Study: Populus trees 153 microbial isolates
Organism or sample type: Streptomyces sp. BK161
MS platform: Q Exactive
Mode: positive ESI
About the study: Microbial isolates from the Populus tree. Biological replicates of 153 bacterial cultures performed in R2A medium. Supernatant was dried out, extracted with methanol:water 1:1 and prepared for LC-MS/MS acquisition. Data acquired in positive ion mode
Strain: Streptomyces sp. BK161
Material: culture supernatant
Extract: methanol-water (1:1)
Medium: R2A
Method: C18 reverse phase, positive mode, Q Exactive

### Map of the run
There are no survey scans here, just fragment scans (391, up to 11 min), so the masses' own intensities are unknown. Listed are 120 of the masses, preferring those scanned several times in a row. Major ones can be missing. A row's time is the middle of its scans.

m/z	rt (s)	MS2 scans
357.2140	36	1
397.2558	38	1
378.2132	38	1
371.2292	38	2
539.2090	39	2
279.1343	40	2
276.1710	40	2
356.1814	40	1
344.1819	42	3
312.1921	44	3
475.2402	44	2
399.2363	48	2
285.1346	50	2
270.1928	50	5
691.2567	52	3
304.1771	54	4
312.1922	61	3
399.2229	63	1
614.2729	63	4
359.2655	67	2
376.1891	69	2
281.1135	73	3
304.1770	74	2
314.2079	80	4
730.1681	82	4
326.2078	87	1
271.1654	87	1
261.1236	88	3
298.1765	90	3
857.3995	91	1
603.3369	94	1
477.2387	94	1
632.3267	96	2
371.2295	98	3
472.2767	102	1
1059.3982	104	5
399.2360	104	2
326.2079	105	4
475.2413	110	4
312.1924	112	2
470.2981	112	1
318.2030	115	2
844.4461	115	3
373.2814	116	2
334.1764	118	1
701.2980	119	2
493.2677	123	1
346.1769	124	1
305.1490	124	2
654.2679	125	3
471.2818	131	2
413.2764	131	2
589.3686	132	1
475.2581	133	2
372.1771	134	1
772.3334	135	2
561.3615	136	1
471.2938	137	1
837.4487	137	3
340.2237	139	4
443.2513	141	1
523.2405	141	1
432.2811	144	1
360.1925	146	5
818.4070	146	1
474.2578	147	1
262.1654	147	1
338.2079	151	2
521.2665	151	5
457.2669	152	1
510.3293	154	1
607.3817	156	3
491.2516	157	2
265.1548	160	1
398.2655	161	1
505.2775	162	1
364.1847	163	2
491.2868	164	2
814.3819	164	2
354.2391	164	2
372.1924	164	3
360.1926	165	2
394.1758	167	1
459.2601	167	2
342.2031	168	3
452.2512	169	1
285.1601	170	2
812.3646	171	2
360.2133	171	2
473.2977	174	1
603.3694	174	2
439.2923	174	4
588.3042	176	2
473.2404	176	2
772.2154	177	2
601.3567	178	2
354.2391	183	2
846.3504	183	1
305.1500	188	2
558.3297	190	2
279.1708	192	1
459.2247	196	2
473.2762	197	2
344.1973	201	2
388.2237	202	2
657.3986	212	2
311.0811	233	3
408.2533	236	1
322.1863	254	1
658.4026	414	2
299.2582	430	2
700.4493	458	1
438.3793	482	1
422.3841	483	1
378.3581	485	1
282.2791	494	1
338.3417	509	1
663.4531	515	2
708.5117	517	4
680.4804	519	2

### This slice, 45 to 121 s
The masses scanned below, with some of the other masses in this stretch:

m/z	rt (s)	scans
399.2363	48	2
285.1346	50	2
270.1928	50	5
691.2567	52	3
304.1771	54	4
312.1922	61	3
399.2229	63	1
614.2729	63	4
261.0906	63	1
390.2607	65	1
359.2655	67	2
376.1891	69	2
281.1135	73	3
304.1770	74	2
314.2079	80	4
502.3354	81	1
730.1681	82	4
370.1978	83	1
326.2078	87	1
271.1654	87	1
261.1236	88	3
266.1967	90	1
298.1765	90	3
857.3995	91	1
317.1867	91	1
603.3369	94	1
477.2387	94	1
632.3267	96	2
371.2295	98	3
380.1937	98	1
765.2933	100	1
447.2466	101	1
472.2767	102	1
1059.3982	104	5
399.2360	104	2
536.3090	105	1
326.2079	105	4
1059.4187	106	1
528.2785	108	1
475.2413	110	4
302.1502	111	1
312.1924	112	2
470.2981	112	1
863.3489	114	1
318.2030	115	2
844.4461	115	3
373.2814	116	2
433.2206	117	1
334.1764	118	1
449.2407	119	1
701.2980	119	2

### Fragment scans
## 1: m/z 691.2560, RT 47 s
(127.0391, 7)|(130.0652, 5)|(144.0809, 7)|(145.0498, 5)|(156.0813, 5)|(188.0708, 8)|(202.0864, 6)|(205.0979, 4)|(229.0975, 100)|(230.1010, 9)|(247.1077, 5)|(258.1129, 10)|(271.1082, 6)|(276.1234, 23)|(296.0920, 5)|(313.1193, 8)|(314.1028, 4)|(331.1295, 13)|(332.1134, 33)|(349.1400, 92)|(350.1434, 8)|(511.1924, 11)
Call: C29H43N2O17+; most likely C29H42N2O17 as [M+H]+. No structure assigned. (p = 0.93).
Annotated peaks: 127.0391 = C6H7O3+ | 130.0652 = C9H8N+ | 144.0809 = C10H10N+ | 145.0498 = C6H9O4+ | 156.0813 = C11H10N+ | 188.0708 = C11H10NO2+ | 202.0864 = C12H12NO2+ | 205.0979 = C11H13N2O2+ | 229.0975 = C13H13N2O2+ | 247.1077 = C13H15N2O3+ | 258.1129 = C15H16NO3+ | 271.1082 = C15H15N2O3+ | 276.1234 = C15H18NO4+ | 296.0920 = C17H14NO4+ | 313.1193 = C17H17N2O4+ | 331.1295 = C17H19N2O5+ | 332.1134 = C17H18NO6+ | 349.1400 = C17H21N2O6+ | 511.1924 = C23H31N2O11+

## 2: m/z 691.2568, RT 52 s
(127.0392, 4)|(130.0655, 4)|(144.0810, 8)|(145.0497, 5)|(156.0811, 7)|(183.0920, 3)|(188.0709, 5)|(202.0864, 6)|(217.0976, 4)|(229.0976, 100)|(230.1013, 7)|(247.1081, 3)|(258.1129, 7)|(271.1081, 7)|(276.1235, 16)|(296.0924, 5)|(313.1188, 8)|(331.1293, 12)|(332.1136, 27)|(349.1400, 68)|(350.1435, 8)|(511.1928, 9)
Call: C29H43N2O17+; most likely C29H42N2O17 as [M+H]+. No structure assigned. (p = 0.93).
Annotated peaks: 127.0392 = C6H7O3+ | 144.0810 = C10H10N+ | 145.0497 = C6H9O4+ | 156.0811 = C11H10N+ | 188.0709 = C11H10NO2+ | 202.0864 = C12H12NO2+ | 229.0976 = C13H13N2O2+ | 258.1129 = C15H16NO3+ | 271.1081 = C15H15N2O3+ | 276.1235 = C15H18NO4+ | 296.0924 = C17H14NO4+ | 313.1188 = C17H17N2O4+ | 331.1293 = C17H19N2O5+ | 332.1136 = C17H18NO6+ | 349.1400 = C17H21N2O6+ | 511.1928 = C23H31N2O11+

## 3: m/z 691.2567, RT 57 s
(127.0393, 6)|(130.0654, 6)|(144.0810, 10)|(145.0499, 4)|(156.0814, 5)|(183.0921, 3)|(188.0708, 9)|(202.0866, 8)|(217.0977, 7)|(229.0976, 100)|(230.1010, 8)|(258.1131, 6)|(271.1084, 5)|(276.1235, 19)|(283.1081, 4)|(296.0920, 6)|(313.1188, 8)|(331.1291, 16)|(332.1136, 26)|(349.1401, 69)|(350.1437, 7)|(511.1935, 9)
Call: C29H43N2O17+; most likely C29H42N2O17 as [M+H]+. No structure assigned. (p = 0.93).
Annotated peaks: 127.0393 = C6H7O3+ | 130.0654 = C9H8N+ | 144.0810 = C10H10N+ | 145.0499 = C6H9O4+ | 156.0814 = C11H10N+ | 188.0708 = C11H10NO2+ | 202.0866 = C12H12NO2+ | 217.0977 = C12H13N2O2+ | 229.0976 = C13H13N2O2+ | 258.1131 = C15H16NO3+ | 271.1084 = C15H15N2O3+ | 276.1235 = C15H18NO4+ | 296.0920 = C17H14NO4+ | 313.1188 = C17H17N2O4+ | 331.1291 = C17H19N2O5+ | 332.1136 = C17H18NO6+ | 349.1401 = C17H21N2O6+ | 511.1935 = C23H31N2O11+

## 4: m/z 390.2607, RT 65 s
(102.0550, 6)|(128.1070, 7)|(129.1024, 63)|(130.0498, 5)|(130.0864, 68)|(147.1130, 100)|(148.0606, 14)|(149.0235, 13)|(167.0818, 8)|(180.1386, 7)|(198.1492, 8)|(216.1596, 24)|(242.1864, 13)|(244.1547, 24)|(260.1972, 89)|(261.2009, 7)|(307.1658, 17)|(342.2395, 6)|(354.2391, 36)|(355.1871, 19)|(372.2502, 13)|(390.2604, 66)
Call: C18H36N3O6+; most likely C18H35N3O6 as [M+H]+. No structure assigned. (p = 0.97).
Annotated peaks: 102.0550 = C4H8NO2+ | 128.1070 = C7H14NO+ | 130.0498 = C5H8NO3+ | 130.0864 = C6H12NO2+ | 147.1130 = C6H15N2O2+ | 148.0606 = C5H10NO4+ | 149.0235 = C8H5O3+ | 167.0818 = C8H11N2O2+ | 180.1386 = C11H18NO+ | 198.1492 = C11H20NO2+ | 216.1596 = C11H22NO3+ | 242.1864 = C12H24N3O2+ | 244.1547 = C12H22NO4+ | 260.1972 = C12H26N3O3+ | 342.2395 = C17H32N3O4+ (loss of CH4O2) | 354.2391 = C18H32N3O4+ (loss of 2 H2O) | 372.2502 = C18H34N3O5+ (loss of H2O) | 390.2604 = C18H36N3O6+ (precursor)

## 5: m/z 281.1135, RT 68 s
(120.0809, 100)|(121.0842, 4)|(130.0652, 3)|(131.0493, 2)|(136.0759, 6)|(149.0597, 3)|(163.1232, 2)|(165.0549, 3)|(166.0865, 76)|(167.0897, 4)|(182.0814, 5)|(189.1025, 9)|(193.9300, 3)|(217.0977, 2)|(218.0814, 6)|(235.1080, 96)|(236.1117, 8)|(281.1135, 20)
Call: C13H16N2O5, [M+H]+: Asp-Phe or an isomer (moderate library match). NC(CC(=O)O)C(O)=NC(Cc1ccccc1)C(=O)O.
Annotated peaks: 120.0809 = C8H10N+ | 130.0652 = C9H8N+ | 131.0493 = C9H7O+ | 149.0597 = C9H9O2+ | 166.0865 = C9H12NO2+ | 217.0977 = C12H13N2O2+ (loss of CH2O2 + H2O) | 235.1080 = C12H15N2O3+ (loss of CH2O2) | 281.1135 = C13H17N2O5+ (precursor)

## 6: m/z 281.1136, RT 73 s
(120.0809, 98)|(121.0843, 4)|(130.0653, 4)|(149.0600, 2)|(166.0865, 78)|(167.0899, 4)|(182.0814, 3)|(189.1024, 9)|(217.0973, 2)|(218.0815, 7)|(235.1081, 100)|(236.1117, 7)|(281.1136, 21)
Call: Formula C13H16N2O5, ion [M+H]+. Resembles Asp-Phe (O=C(O)C(Cc1ccccc1)N=C(O)C(N)CC(=O)O) but not peak for peak; possibly an isomer.
Annotated peaks: 120.0809 = C8H10N+ | 130.0653 = C9H8N+ | 149.0600 = C9H9O2+ | 166.0865 = C9H12NO2+ | 217.0973 = C12H13N2O2+ (loss of CH2O2 + H2O) | 235.1081 = C12H15N2O3+ (loss of CH2O2) | 281.1136 = C13H17N2O5+ (precursor)

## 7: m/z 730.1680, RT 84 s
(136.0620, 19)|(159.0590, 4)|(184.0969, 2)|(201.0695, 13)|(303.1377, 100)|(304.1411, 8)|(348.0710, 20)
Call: Likely 3'-dephospho-acetyl-coenzyme A, CC(=O)SCCNC(=O)CCNC(=O)C(O)C(C)(C)COP(=O)(O)OP(=O)(O)OCC1OC(n2cnc3c(N)ncnc32)C(O)C1O (C23H37N7O14P2S, [M+H]+). (p = 0.72). Class: Fatty Acyls.
Chance of each structure for C23H37N7O14P2S [M+H]+: 3'-dephospho-acetyl-coenzyme A, CC(=O)SCCNC(=O)CCNC(=O)C(O)C(C)(C)COP(=O)(O)OP(=O)(O)OCC1OC(n2cnc3c(N)ncnc32)C(O)C1O, p=0.72 | other, p=0.28
Annotated peaks: 136.0620 = C5H6N5+ protonated adenine | 159.0590 = C6H11N2OS+

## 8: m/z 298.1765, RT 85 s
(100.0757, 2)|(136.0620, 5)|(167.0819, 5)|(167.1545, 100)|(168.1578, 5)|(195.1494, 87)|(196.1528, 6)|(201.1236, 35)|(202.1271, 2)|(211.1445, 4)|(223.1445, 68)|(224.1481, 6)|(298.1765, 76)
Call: Tentative composition C14H24N3O4+. (p = 0.52).
Annotated peaks: 167.0819 = C8H11N2O2+ | 167.1545 = C10H19N2+ | 195.1494 = C11H19N2O+ | 201.1236 = C9H17N2O3+ (loss of C5H7NO) | 223.1445 = C12H19N2O2+ (loss of C2H5NO2) | 298.1765 = C14H24N3O4+ (precursor)

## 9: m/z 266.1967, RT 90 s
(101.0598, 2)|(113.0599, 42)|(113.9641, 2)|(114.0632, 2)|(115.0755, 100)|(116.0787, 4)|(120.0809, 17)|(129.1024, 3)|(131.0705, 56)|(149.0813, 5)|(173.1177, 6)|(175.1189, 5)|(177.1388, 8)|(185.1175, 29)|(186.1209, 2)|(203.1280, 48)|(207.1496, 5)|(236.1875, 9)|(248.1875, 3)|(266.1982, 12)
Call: Tentative composition C12H28NO5+. (p = 0.68).
Annotated peaks: 113.0599 = C6H9O2+ | 115.0755 = C6H11O2+ | 131.0705 = C6H11O3+ | 149.0813 = C6H13O4+ | 173.1177 = C9H17O3+ | 185.1175 = C10H17O3+ | 203.1280 = C10H19O4+ | 266.1982 = C12H28NO5+ (precursor)

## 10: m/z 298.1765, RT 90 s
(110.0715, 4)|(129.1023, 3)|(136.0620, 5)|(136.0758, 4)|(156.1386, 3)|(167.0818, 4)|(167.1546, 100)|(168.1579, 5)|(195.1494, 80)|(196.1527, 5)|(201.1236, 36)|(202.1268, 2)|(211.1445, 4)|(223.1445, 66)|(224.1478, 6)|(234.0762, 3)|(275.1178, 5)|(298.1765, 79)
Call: Tentative composition C14H24N3O4+. (p = 0.52).
Annotated peaks: 110.0715 = C5H8N3+ | 167.0818 = C8H11N2O2+ | 167.1546 = C10H19N2+ | 195.1494 = C11H19N2O+ | 201.1236 = C9H17N2O3+ (loss of C5H7NO) | 223.1445 = C12H19N2O2+ (loss of C2H5NO2) | 298.1765 = C14H24N3O4+ (precursor)

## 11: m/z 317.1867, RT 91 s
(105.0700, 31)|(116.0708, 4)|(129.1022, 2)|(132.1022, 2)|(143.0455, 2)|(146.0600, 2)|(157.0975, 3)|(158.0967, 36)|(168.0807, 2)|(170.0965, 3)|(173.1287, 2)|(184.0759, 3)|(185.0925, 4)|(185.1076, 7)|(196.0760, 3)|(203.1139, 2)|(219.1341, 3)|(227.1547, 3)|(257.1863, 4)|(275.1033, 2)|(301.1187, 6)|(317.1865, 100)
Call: Candidate ion formulas, none certain: C18H25N2O3+ 0.82. Top candidate: [M+H]+ of C18H24N2O3. Under C18H25N2O3+: assigned product ions: 227.1547 C15H19N2+, 185.1076 C12H13N2+, 185.0925 C8H13N2O3+, 184.0759 C12H10NO+, 173.1287 C8H17N2O2+, 170.0965 C12H12N+, 168.0807 C12H10N+, 158.0967 C11H12N+, 157.0975 C7H13N2O2+, 146.0600 C9H8NO+, 143.0455 C5H7N2O3+, 132.1022 C6H14NO2+, 116.0708 C5H10NO2+, 105.0700 C8H9+. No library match.

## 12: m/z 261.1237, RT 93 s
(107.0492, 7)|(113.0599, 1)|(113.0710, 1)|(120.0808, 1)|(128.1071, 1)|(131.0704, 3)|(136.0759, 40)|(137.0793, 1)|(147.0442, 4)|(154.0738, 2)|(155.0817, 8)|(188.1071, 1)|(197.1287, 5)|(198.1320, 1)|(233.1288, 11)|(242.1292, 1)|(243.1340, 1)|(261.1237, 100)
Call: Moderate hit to cyclo(tyrosyl-prolyl), O=C1C(Cc2ccc(O)cc2)N=C(O)C2CCCN12; C14H16N2O3 as [M+H]+. The formula is firmer than the structure.
Annotated peaks: 107.0492 = C7H7O+ | 113.0710 = C5H9N2O+ | 136.0759 = C8H10NO+ | 147.0442 = C9H7O2+ | 155.0817 = C7H11N2O2+ | 188.1071 = C12H14NO+ (loss of C2H3NO2) | 233.1288 = C13H17N2O2+ (loss of CO) | 261.1237 = C14H17N2O3+ (precursor)

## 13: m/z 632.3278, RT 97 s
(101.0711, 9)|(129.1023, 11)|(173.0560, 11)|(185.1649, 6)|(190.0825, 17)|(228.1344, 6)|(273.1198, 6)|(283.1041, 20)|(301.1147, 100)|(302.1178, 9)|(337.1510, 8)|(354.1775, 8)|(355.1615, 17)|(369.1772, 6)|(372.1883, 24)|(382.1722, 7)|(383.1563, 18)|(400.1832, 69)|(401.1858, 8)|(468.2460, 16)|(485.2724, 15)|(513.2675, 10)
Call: C26H46N7O11+; most likely C26H45N7O11 as [M+H]+. No structure assigned. (p = 0.91).
Annotated peaks: 101.0711 = C4H9N2O+ | 173.0560 = C6H9N2O4+ | 185.1649 = C10H21N2O+ | 190.0825 = C6H12N3O4+ | 228.1344 = C10H18N3O3+ | 273.1198 = C10H17N4O5+ | 283.1041 = C11H15N4O5+ | 301.1147 = C11H17N4O6+ | 513.2675 = C22H37N6O8+

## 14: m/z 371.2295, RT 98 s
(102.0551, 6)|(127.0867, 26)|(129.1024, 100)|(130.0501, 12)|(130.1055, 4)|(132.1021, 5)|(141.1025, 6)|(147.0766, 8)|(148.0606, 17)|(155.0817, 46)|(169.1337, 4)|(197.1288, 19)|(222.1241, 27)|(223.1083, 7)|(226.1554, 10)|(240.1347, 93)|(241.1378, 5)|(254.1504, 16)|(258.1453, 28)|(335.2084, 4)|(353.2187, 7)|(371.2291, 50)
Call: C17H31N4O5+; most likely C17H30N4O5 as [M+H]+. No structure assigned. (p = 0.97).
Annotated peaks: 102.0551 = C4H8NO2+ | 127.0867 = C6H11N2O+ | 130.0501 = C5H8NO3+ | 132.1021 = C6H14NO2+ | 141.1025 = C7H13N2O+ | 147.0766 = C5H11N2O3+ | 148.0606 = C5H10NO4+ | 155.0817 = C7H11N2O2+ | 169.1337 = C9H17N2O+ | 197.1288 = C10H17N2O2+ | 222.1241 = C11H16N3O2+ | 223.1083 = C11H15N2O3+ | 226.1554 = C11H20N3O2+ | 240.1347 = C11H18N3O3+ | 254.1504 = C12H20N3O3+ | 258.1453 = C11H20N3O4+ | 353.2187 = C17H29N4O4+ (loss of H2O) | 371.2291 = C17H31N4O5+ (precursor)

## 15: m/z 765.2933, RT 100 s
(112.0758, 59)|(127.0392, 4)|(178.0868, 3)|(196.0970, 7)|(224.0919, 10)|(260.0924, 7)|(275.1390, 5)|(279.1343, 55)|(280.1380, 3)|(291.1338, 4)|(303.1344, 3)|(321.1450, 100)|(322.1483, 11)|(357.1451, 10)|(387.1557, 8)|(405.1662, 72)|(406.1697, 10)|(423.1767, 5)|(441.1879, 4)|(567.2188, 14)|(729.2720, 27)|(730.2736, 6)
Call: Losses from the precursor: 2 H2O to 729.2720. By mass alone: 112.0758 C6H10NO+. No formula scored well. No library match.

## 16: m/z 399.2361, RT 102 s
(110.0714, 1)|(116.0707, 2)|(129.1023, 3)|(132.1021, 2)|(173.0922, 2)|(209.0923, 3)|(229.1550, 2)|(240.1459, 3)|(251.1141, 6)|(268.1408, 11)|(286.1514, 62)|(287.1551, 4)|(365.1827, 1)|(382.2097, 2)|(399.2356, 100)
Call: C17H31N6O5+; most likely C17H30N6O5 as [M+H]+. No structure assigned. (p = 0.97).
Annotated peaks: 209.0923 = C10H13N2O3+ | 240.1459 = C10H18N5O2+ | 251.1141 = C11H15N4O3+ | 268.1408 = C11H18N5O3+ | 286.1514 = C11H20N5O4+ | 399.2356 = C17H31N6O5+ (precursor)

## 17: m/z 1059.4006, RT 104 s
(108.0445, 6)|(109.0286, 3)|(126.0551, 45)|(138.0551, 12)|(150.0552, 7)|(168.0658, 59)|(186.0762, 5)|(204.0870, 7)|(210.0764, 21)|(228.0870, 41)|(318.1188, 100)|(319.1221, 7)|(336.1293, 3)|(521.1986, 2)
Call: By mass alone: 168.0658 C8H10NO3+, 138.0551 C7H8NO2+, 126.0551 C6H8NO2+, 108.0445 C6H6NO+. No formula scored well. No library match.

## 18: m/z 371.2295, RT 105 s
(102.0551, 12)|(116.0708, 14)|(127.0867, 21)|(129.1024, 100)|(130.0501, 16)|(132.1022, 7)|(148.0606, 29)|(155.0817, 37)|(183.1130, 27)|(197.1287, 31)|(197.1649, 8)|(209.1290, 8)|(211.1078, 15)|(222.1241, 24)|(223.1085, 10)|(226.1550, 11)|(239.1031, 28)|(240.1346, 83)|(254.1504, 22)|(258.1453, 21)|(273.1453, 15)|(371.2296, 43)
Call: Ion formula C17H31N4O5+; adduct and structure open. (p = 0.98). Class: Polypeptides. May be an in-source fragment.
Annotated peaks: 102.0551 = C4H8NO2+ | 116.0708 = C5H10NO2+ | 127.0867 = C6H11N2O+ | 130.0501 = C5H8NO3+ | 132.1022 = C6H14NO2+ | 148.0606 = C5H10NO4+ | 155.0817 = C7H11N2O2+ | 183.1130 = C9H15N2O2+ | 197.1287 = C10H17N2O2+ | 197.1649 = C11H21N2O+ | 209.1290 = C11H17N2O2+ | 211.1078 = C10H15N2O3+ | 222.1241 = C11H16N3O2+ | 223.1085 = C11H15N2O3+ | 226.1550 = C11H20N3O2+ | 239.1031 = C11H15N2O4+ | 240.1346 = C11H18N3O3+ | 254.1504 = C12H20N3O3+ | 258.1453 = C11H20N3O4+ | 273.1453 = C12H21N2O5+ (loss of C5H10N2) | 371.2296 = C17H31N4O5+ (precursor)

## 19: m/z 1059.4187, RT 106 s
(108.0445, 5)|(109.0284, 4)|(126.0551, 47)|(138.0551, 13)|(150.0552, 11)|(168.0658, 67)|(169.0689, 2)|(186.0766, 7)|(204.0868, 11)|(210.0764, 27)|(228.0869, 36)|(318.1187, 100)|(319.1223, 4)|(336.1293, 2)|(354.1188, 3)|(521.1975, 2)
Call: By mass alone: 168.0658 C8H10NO3+, 138.0551 C7H8NO2+, 126.0551 C6H8NO2+, 108.0445 C6H6NO+. No formula scored well. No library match.

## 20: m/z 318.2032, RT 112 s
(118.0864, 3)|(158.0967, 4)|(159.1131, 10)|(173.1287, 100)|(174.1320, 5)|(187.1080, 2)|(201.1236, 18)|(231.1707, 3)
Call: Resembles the [M+H]+ spectrum of Leucylvaline (CC(C)CC(N)C(=O)NC(C(=O)O)C(C)C, m/z 231.1703); the precursor differs by +C3H5NO2. Ion C14H28N3O5+, neutral C14H27N3O5. The scaffold is a hypothesis.
Annotated peaks: 118.0864 = C5H12NO2+ | 159.1131 = C7H15N2O2+ | 173.1287 = C8H17N2O2+ | 231.1707 = C11H23N2O3+ (loss of C3H5NO2)

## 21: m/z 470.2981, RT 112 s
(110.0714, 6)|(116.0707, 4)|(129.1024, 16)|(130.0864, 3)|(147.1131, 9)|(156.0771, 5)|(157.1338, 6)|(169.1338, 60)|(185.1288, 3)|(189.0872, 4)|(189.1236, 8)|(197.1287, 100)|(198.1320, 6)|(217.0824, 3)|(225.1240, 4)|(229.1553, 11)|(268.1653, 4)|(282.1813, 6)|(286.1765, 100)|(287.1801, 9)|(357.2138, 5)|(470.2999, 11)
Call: C22H40N5O6+; most likely C22H39N5O6 as [M+H]+. No structure assigned. (p = 0.84).
Annotated peaks: 110.0714 = C5H8N3+ | 116.0707 = C5H10NO2+ | 147.1131 = C6H15N2O2+ | 156.0771 = C6H10N3O2+ | 157.1338 = C8H17N2O+ | 169.1338 = C9H17N2O+ | 189.0872 = C7H13N2O4+ | 189.1236 = C8H17N2O3+ | 197.1287 = C10H17N2O2+ | 229.1553 = C11H21N2O3+ | 282.1813 = C14H24N3O3+ | 286.1765 = C13H24N3O4+ | 357.2138 = C16H29N4O5+ | 470.2999 = C22H40N5O6+ (precursor)

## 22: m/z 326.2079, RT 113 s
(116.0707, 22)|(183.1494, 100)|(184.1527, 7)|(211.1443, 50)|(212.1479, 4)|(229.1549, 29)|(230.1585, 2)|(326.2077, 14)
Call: C16H28N3O4+; most likely C16H27N3O4 as [M+H]+. No structure assigned. (p = 0.99).
Chance of each structure for C16H27N3O4 [M+H]+: Pro-Ile-Pro, CCC(C)C(NC(=O)C1CCCN1)C(=O)N1CCCC1C(=O)O, p=0.47 | Pro-Leu-Pro, CC(C)CC(NC(=O)C1CCCN1)C(=O)N1CCCC1C(=O)O, p=0.14 | other, p=0.39
Annotated peaks: 116.0707 = C5H10NO2+ | 183.1494 = C10H19N2O+ | 211.1443 = C11H19N2O2+ | 229.1549 = C11H21N2O3+ (loss of C5H7NO) | 326.2077 = C16H28N3O4+ (precursor)

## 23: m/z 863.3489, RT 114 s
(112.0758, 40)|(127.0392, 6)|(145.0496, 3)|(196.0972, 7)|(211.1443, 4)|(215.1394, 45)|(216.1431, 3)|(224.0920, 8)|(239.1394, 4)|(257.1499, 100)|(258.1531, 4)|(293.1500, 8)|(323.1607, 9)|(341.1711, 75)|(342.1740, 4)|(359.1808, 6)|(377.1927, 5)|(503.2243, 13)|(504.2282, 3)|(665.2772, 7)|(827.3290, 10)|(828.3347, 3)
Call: Losses from the precursor: 2 H2O to 827.3290. By mass alone: 127.0392 C6H7O3+, 112.0758 C6H10NO+. No formula scored well. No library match.

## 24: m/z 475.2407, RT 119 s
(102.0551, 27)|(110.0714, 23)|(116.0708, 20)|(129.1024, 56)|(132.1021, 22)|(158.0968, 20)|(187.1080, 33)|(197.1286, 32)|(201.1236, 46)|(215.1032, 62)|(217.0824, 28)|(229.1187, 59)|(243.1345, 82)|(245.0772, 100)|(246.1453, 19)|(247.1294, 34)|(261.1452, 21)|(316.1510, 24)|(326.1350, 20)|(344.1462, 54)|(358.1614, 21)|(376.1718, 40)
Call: C20H35N4O9+; most likely C20H34N4O9 as [M+H]+. No structure assigned. (p = 0.99).
Annotated peaks: 102.0551 = C4H8NO2+ | 110.0714 = C5H8N3+ | 116.0708 = C5H10NO2+ | 132.1021 = C6H14NO2+ | 158.0968 = C11H12N+ | 187.1080 = C8H15N2O3+ | 197.1286 = C10H17N2O2+ | 201.1236 = C9H17N2O3+ | 215.1032 = C9H15N2O4+ | 217.0824 = C8H13N2O5+ | 229.1187 = C10H17N2O4+ | 243.1345 = C11H19N2O4+ | 245.0772 = C9H13N2O6+ | 246.1453 = C10H20N3O4+ | 247.1294 = C10H19N2O5+ | 261.1452 = C11H21N2O5+ | 316.1510 = C13H22N3O6+ | 326.1350 = C14H20N3O6+ | 344.1462 = C14H22N3O7+ | 358.1614 = C15H24N3O7+ | 376.1718 = C15H26N3O8+ (loss of C5H9NO)

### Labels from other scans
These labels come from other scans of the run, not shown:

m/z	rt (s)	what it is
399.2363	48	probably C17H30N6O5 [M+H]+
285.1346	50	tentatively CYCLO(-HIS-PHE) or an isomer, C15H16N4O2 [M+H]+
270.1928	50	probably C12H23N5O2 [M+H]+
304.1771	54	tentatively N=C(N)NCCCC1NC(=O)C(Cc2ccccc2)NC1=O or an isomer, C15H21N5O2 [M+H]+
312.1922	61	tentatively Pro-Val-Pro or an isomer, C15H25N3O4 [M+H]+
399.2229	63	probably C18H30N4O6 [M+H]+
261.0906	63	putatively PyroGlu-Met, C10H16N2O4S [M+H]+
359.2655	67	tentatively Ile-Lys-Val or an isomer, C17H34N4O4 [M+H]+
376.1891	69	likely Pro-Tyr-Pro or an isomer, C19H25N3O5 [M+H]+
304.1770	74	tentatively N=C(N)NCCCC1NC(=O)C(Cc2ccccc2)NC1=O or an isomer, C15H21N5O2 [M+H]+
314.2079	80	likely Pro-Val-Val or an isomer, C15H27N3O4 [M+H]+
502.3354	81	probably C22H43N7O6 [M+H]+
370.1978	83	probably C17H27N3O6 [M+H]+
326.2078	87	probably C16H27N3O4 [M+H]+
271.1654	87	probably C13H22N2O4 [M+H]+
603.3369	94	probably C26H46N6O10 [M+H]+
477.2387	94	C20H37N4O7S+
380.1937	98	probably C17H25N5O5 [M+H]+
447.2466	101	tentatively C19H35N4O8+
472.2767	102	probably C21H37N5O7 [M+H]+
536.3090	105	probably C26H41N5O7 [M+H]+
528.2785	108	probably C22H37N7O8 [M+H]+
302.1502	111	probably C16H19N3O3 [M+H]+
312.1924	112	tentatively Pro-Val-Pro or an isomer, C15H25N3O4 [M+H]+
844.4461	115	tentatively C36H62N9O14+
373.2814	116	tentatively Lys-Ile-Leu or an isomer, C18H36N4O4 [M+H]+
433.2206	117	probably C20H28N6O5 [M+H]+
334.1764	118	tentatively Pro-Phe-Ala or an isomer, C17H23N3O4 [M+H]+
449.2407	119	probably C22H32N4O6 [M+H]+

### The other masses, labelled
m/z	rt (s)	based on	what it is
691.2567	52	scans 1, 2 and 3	probably C29H42N2O17 [M+H]+
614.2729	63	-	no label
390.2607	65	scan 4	probably C18H35N3O6 [M+H]+
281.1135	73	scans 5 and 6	tentatively Asp-Phe or an isomer, C13H16N2O5 [M+H]+
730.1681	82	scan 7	likely 3'-dephospho-acetyl-coenzyme A, C23H37N7O14P2S [M+H]+
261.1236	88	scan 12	tentatively cyclo(tyrosyl-prolyl) or an isomer, C14H16N2O3 [M+H]+
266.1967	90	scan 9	tentatively C12H28NO5+
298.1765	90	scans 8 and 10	tentatively C14H24N3O4+
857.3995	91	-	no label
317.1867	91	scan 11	no label
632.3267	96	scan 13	probably C26H45N7O11 [M+H]+
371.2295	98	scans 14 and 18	probably C17H30N4O5 [M+H]+
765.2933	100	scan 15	no label
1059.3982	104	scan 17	no label
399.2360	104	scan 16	probably C17H30N6O5 [M+H]+
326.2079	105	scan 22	probably C16H27N3O4 [M+H]+
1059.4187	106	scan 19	no label
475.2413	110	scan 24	probably C20H34N4O9 [M+H]+
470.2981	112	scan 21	probably C22H39N5O6 [M+H]+
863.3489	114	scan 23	no label
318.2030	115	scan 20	probably C14H27N3O5 [M+H]+
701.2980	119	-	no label